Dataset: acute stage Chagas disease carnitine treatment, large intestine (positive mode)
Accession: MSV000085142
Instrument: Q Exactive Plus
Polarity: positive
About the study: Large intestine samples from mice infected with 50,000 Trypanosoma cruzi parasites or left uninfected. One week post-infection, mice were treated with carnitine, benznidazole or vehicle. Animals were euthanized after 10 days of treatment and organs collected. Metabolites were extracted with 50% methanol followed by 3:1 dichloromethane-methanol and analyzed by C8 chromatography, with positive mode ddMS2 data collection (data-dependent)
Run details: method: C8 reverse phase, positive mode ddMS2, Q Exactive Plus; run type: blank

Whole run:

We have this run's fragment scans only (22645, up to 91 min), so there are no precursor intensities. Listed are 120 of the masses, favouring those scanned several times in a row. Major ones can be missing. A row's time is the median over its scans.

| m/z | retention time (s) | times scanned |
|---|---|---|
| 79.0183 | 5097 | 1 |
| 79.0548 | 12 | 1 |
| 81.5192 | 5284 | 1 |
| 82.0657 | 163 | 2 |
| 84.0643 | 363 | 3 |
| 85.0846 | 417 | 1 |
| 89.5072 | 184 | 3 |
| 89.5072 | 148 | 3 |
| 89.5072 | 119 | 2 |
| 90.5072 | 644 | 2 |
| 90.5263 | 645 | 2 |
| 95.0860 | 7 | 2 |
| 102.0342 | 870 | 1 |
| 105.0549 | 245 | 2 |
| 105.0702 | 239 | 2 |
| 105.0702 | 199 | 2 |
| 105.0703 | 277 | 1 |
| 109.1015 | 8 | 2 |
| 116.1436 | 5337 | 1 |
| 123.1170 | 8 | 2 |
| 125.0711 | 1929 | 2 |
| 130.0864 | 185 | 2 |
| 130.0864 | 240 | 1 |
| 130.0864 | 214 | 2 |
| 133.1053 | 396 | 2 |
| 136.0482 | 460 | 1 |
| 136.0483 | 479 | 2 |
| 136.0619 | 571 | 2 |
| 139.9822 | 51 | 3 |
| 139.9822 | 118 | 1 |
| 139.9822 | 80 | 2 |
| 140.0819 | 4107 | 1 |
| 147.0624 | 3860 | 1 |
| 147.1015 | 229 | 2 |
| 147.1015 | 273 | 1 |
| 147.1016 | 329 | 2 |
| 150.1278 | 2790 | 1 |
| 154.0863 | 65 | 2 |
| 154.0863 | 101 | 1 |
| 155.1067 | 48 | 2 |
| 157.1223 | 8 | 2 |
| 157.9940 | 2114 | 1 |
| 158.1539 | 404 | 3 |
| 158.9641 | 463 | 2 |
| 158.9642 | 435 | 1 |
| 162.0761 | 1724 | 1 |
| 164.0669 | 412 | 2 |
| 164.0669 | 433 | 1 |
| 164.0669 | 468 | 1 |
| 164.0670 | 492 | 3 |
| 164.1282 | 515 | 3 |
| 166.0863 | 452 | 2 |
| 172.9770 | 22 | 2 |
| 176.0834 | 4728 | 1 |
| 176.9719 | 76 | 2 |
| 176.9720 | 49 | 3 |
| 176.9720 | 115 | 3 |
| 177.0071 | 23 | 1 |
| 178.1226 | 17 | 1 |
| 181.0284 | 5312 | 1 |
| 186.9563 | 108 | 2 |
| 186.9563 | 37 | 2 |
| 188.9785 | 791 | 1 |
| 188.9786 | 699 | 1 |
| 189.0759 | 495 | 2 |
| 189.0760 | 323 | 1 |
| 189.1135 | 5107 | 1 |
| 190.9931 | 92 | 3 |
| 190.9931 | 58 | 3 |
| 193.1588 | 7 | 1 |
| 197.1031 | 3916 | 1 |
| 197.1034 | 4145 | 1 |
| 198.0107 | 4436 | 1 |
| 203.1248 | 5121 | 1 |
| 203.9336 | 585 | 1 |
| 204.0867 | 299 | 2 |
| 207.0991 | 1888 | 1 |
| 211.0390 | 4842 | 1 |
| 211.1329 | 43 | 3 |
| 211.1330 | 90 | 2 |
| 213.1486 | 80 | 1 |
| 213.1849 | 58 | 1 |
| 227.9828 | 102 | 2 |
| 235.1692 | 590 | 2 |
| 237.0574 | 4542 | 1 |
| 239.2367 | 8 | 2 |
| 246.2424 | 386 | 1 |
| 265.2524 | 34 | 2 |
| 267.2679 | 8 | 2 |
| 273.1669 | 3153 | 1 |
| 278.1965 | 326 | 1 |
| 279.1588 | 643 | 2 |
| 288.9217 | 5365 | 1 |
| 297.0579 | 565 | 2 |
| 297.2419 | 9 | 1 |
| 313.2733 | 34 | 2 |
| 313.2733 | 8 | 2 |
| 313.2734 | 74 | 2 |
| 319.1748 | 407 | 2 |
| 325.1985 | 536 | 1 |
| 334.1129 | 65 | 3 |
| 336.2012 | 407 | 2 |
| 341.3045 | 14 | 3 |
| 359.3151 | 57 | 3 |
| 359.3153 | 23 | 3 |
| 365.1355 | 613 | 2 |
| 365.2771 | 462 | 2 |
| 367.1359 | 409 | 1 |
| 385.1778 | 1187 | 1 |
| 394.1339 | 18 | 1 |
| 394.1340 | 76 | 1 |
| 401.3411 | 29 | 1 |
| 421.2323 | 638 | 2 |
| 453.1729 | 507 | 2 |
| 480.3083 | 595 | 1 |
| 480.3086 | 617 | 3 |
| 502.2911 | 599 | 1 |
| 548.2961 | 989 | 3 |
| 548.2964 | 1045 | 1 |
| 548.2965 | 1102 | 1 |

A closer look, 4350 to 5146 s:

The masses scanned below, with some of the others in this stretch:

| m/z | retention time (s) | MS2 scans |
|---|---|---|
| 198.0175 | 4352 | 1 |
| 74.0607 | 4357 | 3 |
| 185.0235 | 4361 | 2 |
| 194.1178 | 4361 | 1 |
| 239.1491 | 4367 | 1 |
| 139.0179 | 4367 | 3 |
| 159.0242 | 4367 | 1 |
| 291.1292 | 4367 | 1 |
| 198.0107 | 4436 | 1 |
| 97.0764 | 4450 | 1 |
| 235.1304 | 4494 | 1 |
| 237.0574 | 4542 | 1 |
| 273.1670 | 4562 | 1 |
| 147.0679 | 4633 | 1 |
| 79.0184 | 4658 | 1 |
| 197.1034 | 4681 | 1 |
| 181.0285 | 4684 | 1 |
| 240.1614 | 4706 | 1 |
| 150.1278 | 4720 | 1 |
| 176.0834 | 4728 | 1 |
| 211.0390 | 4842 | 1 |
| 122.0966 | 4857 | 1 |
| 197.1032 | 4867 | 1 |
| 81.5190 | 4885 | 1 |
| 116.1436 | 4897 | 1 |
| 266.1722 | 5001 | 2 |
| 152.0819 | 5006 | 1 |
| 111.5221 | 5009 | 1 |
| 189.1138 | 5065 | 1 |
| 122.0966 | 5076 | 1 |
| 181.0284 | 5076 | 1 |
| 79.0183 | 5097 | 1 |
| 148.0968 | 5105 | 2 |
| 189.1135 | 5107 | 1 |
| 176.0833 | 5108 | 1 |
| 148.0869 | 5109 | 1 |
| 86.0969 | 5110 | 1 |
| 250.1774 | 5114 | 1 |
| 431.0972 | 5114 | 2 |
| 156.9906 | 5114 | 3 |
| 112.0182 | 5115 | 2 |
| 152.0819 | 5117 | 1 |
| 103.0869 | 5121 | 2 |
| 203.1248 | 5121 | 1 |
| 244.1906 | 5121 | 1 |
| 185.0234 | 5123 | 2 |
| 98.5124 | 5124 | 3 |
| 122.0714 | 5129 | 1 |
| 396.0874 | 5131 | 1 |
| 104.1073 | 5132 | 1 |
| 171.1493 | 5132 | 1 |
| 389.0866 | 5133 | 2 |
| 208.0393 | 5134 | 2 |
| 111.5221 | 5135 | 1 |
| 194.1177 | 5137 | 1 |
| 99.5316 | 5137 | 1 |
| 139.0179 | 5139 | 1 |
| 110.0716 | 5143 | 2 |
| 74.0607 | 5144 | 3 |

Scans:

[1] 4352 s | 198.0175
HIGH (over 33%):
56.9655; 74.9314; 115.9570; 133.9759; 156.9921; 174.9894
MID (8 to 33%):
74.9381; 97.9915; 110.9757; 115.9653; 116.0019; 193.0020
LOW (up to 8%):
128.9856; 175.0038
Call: Likely calcium adduct ion: CaC5H11O4Na+. Confidence 0.79.

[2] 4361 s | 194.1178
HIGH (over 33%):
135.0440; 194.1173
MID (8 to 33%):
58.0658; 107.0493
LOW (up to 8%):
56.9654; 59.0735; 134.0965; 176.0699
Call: [M]+ of C11H16NO2; best candidate, uncertain: (4-carboxyphenyl)methyl-trimethylazanium, C[N+](C)(C)Cc1ccc(C(=O)O)cc1. Confidence 0.58.
Peak formulas, by exact mass: 58.0658 = C3H8N+ loss of C8H8O2; 107.0493 = C7H7O+ loss of C4H9NO; 135.0440 = C8H7O2+ loss of C3H9N; 194.1173 = C11H16NO2+ (precursor)
Chance of each structure for C11H16NO2 [M]+: (4-carboxyphenyl)methyl-trimethylazanium, C[N+](C)(C)Cc1ccc(C(=O)O)cc1 58%; (3-carboxyphenyl)methyl-trimethylazanium, C[N+](C)(C)Cc1cccc(C(=O)O)c1 6%; other 36%

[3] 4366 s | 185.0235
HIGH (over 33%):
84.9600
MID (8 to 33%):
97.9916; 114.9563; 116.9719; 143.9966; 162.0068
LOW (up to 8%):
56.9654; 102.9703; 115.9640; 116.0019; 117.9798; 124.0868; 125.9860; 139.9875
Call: Likely inorganic or metal-containing ion. Confidence 0.80.

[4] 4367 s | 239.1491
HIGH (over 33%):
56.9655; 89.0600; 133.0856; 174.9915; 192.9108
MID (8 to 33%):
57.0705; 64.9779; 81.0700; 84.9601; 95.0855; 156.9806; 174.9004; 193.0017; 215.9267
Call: [M+H]+ of C10H22O6; best candidate, uncertain: pentaethylene glycol, OCCOCCOCCOCCOCCO. Some main peaks are unassigned, so the spectrum may be mixed.

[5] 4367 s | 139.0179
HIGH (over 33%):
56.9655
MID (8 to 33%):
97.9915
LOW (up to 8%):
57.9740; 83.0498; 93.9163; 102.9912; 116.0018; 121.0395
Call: Likely calcium adduct ion: CaC4H7N2O+. Confidence 0.92.

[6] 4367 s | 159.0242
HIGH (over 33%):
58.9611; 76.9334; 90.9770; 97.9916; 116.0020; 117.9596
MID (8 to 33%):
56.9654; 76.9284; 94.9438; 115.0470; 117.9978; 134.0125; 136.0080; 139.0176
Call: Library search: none. Formula: undetermined. Neutral losses: HF to 139.0176.

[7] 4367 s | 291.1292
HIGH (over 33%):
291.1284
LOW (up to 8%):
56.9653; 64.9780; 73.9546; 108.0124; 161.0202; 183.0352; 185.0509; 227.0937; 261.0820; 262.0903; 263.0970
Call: [M]+ of C20H20P; probably Ethyltriphenylphosphonium, CC[P+](c1ccccc1)(c1ccccc1)c1ccccc1 or a near isomer. Confidence 0.73.
Peak formulas, by exact mass: 108.0124 = C6H5P+•; 183.0352 = C12H8P+ loss of C8H12; 185.0509 = C12H10P+ loss of C8H10; 261.0820 = C18H14P+ loss of C2H6; 262.0903 = C18H15P+•; 291.1284 = C20H20P+ (precursor)
Chance of each structure for C20H20P [M]+: Ethyltriphenylphosphonium, CC[P+](c1ccccc1)(c1ccccc1)c1ccccc1 41%; other 59%

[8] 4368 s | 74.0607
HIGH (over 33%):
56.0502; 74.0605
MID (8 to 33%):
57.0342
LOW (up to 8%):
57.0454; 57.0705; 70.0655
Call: Tentative composition C3H8NO+. Confidence 0.89.
Peak formulas, by exact mass: 56.0502 = C3H6N+ loss of H2O; 57.0342 = C3H5O+ loss of NH3; 74.0605 = C3H8NO+ (precursor)
Chance of each structure for C3H7NO [M+H]+: 2-aminoprop-2-en-1-ol, C=C(N)CO 15%; N-Methylacetamide, CNC(C)=O 11%; Propanamide, CCC(N)=O 9%; 3-aminoprop-2-en-1-ol, NC=CCO 8%; Aminoacetone, CC(=O)CN 7%; other 50%

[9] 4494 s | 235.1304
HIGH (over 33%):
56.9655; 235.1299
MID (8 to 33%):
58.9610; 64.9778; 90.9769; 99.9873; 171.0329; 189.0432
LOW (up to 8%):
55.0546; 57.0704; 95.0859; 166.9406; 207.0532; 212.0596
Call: Tentative composition C12H20NaO3+. The call may need more than this one scan.

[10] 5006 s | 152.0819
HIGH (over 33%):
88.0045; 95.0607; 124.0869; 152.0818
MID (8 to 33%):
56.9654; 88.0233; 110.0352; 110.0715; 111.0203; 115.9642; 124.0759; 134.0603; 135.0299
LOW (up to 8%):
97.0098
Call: Tentative composition C7H10N3O+.

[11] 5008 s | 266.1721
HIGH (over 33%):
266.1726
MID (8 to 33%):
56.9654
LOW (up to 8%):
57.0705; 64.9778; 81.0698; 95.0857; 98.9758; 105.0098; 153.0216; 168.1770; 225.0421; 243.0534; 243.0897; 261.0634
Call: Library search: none. Formula: undetermined. Small ions: 95.0857 C7H11+, 81.0698 C6H9+.

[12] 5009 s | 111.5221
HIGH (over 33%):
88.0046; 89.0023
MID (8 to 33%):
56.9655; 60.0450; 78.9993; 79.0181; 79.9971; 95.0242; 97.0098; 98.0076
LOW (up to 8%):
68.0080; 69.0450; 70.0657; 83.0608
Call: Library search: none. Formula: undetermined.

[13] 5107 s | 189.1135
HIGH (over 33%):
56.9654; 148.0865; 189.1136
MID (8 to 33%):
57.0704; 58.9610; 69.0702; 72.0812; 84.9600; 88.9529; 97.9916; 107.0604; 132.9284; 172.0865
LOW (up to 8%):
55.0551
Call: Tentative composition C10H13N4+. The call may need more than this one scan.

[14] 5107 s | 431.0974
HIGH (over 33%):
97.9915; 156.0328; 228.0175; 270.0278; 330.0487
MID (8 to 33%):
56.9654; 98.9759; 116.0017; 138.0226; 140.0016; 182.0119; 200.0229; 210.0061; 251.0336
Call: Likely calcium adduct ion: CaC15H23N2O10+. Confidence 0.52.

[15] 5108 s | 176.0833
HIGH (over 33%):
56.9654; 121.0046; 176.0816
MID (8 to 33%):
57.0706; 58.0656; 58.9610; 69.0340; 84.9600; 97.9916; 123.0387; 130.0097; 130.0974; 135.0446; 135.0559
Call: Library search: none. Formula: undetermined. Small ions: 130.0974 C5H12N3O+, 69.0340 C4H5O+, 58.0656 C3H8N+.

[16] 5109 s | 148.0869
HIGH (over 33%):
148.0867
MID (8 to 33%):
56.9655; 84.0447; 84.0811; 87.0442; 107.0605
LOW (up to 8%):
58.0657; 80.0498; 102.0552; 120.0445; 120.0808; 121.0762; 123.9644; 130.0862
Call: Tentative composition C8H10N3+.

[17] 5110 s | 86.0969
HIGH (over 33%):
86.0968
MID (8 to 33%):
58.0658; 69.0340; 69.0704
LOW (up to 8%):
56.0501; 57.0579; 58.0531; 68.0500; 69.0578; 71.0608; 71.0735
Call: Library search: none. Formula: undetermined. Neutral losses: NH3 to 69.0704, C2H4 to 58.0658.

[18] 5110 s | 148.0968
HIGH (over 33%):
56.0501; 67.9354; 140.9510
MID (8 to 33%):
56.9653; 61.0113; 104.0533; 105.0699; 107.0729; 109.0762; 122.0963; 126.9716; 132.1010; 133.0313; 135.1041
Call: Ion formula C6H14NO3+; adduct and structure open. This scan alone may not settle the call. Some main peaks are unassigned, so the spectrum may be mixed.

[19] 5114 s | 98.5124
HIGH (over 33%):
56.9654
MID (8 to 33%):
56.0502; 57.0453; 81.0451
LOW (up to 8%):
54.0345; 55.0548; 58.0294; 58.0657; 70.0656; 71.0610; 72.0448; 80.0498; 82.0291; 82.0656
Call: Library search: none. Formula: undetermined.

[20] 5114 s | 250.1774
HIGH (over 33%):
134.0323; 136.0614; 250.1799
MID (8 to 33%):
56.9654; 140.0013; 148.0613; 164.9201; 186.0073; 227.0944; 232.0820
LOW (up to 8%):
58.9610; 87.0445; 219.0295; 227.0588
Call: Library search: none. Formula: undetermined. Small ions: 148.0613 C6H6N5+, 136.0614 C5H6N5+, 87.0445 C4H7O2+. Possible markers: 136.0614 (protonated adenine).

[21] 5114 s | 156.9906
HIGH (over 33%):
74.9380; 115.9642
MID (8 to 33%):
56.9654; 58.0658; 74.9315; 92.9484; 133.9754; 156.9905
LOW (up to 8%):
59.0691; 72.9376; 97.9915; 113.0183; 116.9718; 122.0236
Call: Likely inorganic or metal-containing ion. Confidence 0.80.

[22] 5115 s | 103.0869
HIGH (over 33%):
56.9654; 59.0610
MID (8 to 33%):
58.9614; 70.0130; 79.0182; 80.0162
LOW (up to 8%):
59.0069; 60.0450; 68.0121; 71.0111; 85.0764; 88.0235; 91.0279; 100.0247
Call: Tentative composition C4H11N2O+. The call may need more than this one scan. Some main peaks are unassigned, so the spectrum may be mixed.

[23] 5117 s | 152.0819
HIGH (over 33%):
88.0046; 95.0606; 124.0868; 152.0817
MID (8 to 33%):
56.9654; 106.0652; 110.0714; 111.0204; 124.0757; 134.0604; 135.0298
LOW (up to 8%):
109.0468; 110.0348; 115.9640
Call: Tentative composition C7H10N3O+. Confidence 0.75.
Peak formulas, by exact mass: 95.0606 = C5H7N2+ loss of C2H3NO; 110.0348 = C4H4N3O+ loss of C3H6; 110.0714 = C5H8N3+ loss of C2H2O; 124.0868 = C6H10N3+ loss of CO; 152.0817 = C7H10N3O+ (precursor)

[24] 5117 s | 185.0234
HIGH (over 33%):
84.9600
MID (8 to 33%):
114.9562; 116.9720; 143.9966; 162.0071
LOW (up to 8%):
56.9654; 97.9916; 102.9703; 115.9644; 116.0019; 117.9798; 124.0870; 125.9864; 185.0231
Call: Likely calcium adduct ion: CaC5H9N2O3+. Confidence 0.93.

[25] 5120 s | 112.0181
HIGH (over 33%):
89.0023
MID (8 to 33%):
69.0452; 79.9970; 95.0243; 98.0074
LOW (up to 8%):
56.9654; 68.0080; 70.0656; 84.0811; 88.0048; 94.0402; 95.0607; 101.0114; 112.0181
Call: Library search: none. Formula: undetermined.

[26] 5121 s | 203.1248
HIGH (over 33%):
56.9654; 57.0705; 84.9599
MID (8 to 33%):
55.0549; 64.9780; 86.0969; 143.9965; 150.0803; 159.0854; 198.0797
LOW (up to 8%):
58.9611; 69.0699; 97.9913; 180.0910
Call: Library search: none. Formula: undetermined.

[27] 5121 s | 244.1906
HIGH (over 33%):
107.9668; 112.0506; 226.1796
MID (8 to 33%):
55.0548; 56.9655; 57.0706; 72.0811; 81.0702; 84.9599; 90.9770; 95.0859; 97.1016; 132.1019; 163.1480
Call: Ion formula C13H26NO3+; adduct and structure open.

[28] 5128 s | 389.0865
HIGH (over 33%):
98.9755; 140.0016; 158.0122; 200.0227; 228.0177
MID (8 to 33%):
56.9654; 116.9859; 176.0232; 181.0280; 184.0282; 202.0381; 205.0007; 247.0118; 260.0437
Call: Likely calcium adduct ion: CaC13H21N2O9+. Confidence 0.54.

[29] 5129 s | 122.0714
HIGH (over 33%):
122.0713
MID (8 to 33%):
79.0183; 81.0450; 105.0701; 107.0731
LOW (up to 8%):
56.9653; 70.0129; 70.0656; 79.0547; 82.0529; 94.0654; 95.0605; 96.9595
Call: Tentative composition C6H8N3+. The call may need more than this one scan.

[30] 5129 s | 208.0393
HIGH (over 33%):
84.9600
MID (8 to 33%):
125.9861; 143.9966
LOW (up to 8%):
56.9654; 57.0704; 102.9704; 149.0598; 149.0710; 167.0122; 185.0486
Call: Likely inorganic or metal-containing ion. Confidence 0.80.

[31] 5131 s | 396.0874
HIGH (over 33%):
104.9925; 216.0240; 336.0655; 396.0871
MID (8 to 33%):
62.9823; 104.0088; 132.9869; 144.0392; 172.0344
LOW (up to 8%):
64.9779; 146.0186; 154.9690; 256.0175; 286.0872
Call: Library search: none. Formula: undetermined. Neutral losses: C2H4O2 to 336.0655, C6H12O6 to 216.0240.

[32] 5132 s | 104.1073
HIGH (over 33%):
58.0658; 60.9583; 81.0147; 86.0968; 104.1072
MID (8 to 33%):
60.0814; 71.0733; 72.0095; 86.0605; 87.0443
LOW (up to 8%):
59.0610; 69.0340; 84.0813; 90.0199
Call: Ion formula C5H14NO+; adduct and structure open.

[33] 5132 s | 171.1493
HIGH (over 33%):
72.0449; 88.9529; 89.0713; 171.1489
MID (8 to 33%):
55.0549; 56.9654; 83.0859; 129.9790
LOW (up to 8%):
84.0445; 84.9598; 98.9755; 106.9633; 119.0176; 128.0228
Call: [M+H]+ of C9H18N2O; best candidate, uncertain: 3-Cyclohexyl-1,1-dimethylurea, CN(C)C(=O)NC1CCCCC1. Confidence 0.56.
Peak formulas, by exact mass: 55.0549 = C4H7+ loss of C5H12N2O; 72.0449 = C3H6NO+ loss of C6H13N; 83.0859 = C6H11+ loss of C3H8N2O; 84.0445 = C4H6NO+ loss of C5H13N; 89.0713 = C3H9N2O+ loss of C6H10; 171.1489 = C9H19N2O+ (precursor)
Chance of each structure for C9H18N2O [M+H]+: 3-Cyclohexyl-1,1-dimethylurea, CN(C)C(=O)NC1CCCCC1 56%; other 44%

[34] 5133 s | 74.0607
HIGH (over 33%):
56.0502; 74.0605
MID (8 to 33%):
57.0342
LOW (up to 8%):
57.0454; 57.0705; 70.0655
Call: Tentative composition C3H8NO+. Confidence 0.89.
Peak formulas, by exact mass: 56.0502 = C3H6N+ loss of H2O; 57.0342 = C3H5O+ loss of NH3; 74.0605 = C3H8NO+ (precursor)
Chance of each structure for C3H7NO [M+H]+: 2-aminoprop-2-en-1-ol, C=C(N)CO 15%; N-Methylacetamide, CNC(C)=O 11%; Propanamide, CCC(N)=O 9%; 3-aminoprop-2-en-1-ol, NC=CCO 8%; Aminoacetone, CC(=O)CN 7%; other 50%

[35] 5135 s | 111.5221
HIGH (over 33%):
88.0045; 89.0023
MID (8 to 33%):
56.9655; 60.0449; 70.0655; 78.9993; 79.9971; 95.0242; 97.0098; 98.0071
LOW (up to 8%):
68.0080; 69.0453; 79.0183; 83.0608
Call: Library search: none. Formula: undetermined.

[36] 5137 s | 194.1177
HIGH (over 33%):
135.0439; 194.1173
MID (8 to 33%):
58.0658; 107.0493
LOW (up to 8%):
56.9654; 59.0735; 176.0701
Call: [M]+ of C11H16NO2; best candidate, uncertain: (4-carboxyphenyl)methyl-trimethylazanium, C[N+](C)(C)Cc1ccc(C(=O)O)cc1. Confidence 0.58.
Peak formulas, by exact mass: 58.0658 = C3H8N+ loss of C8H8O2; 107.0493 = C7H7O+ loss of C4H9NO; 135.0439 = C8H7O2+ loss of C3H9N; 194.1173 = C11H16NO2+ (precursor)
Chance of each structure for C11H16NO2 [M]+: (4-carboxyphenyl)methyl-trimethylazanium, C[N+](C)(C)Cc1ccc(C(=O)O)cc1 58%; (3-carboxyphenyl)methyl-trimethylazanium, C[N+](C)(C)Cc1cccc(C(=O)O)c1 6%; other 36%

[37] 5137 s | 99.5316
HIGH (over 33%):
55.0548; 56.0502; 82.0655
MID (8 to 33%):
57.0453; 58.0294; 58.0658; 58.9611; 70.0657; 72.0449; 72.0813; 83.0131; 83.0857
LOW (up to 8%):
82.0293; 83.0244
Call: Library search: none. Formula: undetermined.

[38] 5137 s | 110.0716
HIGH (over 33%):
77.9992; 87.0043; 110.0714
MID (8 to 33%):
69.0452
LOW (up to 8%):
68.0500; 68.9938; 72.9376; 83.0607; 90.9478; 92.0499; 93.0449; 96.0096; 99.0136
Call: Ion C5H8N3+, likely [M+H]+ of C5H7N3; structure open. Some main peaks are unassigned, so the spectrum may be mixed.

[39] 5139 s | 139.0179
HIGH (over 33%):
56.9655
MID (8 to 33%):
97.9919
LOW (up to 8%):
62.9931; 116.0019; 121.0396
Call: Likely calcium adduct ion: CaC4H7N2O+. This scan alone may not settle the call. Confidence 0.90.

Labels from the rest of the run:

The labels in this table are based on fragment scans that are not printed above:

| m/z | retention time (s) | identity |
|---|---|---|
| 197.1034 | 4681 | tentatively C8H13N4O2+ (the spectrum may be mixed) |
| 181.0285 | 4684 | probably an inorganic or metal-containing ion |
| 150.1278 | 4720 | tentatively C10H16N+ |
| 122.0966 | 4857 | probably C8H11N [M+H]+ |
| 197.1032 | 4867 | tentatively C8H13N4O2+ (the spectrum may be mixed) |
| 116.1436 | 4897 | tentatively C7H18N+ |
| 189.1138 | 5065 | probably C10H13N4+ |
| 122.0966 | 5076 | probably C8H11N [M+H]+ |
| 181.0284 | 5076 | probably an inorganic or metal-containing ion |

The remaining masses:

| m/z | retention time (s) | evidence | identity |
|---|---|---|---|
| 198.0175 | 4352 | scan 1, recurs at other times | probably a calcium adduct ion (perhaps background, or a peak's tail) |
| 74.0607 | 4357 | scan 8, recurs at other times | tentatively C3H8NO+ (perhaps background, or a peak's tail) |
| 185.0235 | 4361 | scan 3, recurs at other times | probably an inorganic or metal-containing ion (perhaps background, or a peak's tail) |
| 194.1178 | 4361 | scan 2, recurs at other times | tentatively (4-carboxyphenyl)methyl-trimethylazanium, C11H16NO2 [M]+, usually a lab contaminant (perhaps background, or a peak's tail) |
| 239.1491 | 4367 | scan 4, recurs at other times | tentatively pentaethylene glycol, C10H22O6 [M+H]+ (the spectrum may be mixed), usually a lab contaminant (perhaps background, or a peak's tail) |
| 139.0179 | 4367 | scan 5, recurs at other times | probably a calcium adduct ion (perhaps background, or a peak's tail) |
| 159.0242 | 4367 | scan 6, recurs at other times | no label (perhaps background, or a peak's tail) |
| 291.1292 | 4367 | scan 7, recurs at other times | likely Ethyltriphenylphosphonium or an isomer, C20H20P [M]+, usually a lab contaminant (perhaps background, or a peak's tail) |
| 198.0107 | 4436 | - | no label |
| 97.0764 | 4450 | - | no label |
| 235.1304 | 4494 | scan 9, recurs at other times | tentatively C12H20NaO3+ (perhaps background, or a peak's tail) |
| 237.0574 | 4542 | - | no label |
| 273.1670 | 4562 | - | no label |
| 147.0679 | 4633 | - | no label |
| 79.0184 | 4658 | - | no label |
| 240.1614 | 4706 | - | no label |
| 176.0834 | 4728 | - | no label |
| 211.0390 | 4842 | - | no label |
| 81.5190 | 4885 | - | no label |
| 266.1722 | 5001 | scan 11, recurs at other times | no label (perhaps background, or a peak's tail) |
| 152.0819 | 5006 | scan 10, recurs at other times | tentatively C7H10N3O+ (perhaps background, or a peak's tail) |
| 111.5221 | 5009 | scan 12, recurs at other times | no label (perhaps background, or a peak's tail) |
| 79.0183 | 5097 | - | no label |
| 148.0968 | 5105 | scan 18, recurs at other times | probably C6H14NO3+ (the spectrum may be mixed) (perhaps background, or a peak's tail) |
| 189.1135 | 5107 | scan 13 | tentatively C10H13N4+ |
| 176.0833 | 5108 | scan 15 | no label |
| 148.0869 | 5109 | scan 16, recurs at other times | tentatively C8H10N3+ (perhaps background, or a peak's tail) |
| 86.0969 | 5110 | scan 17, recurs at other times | no label (perhaps background, or a peak's tail) |
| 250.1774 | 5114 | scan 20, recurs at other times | no label (perhaps background, or a peak's tail) |
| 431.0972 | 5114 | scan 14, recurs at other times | probably a calcium adduct ion (perhaps background, or a peak's tail) |
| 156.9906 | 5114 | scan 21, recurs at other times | probably an inorganic or metal-containing ion (perhaps background, or a peak's tail) |
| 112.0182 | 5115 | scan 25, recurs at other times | no label (perhaps background, or a peak's tail) |
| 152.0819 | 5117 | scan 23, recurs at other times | tentatively C7H10N3O+ (perhaps background, or a peak's tail) |
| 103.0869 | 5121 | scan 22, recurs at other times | tentatively C4H11N2O+ (the spectrum may be mixed) (perhaps background, or a peak's tail) |
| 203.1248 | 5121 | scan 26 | no label |
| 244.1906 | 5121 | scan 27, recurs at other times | probably C13H26NO3+ (perhaps background, or a peak's tail) |
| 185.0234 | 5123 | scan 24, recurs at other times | probably a calcium adduct ion (perhaps background, or a peak's tail) |
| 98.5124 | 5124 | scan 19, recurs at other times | no label (perhaps background, or a peak's tail) |
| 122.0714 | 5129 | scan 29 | tentatively C6H8N3+ |
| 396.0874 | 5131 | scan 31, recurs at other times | no label (perhaps background, or a peak's tail) |
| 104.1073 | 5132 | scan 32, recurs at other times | probably C5H14NO+ (perhaps background, or a peak's tail) |
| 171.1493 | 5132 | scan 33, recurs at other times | tentatively 3-Cyclohexyl-1,1-dimethylurea, C9H18N2O [M+H]+ (perhaps background, or a peak's tail) |
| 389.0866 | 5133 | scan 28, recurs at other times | probably a calcium adduct ion (perhaps background, or a peak's tail) |
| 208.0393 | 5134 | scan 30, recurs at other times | probably an inorganic or metal-containing ion (perhaps background, or a peak's tail) |
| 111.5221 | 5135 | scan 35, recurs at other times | no label (perhaps background, or a peak's tail) |
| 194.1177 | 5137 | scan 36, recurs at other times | tentatively (4-carboxyphenyl)methyl-trimethylazanium, C11H16NO2 [M]+, usually a lab contaminant (perhaps background, or a peak's tail) |
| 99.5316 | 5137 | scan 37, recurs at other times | no label (perhaps background, or a peak's tail) |
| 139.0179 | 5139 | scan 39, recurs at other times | probably a calcium adduct ion (perhaps background, or a peak's tail) |
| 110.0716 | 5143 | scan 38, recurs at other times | probably C5H7N3 [M+H]+ (the spectrum may be mixed) (perhaps background, or a peak's tail) |
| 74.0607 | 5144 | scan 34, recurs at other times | tentatively C3H8NO+ (perhaps background, or a peak's tail) |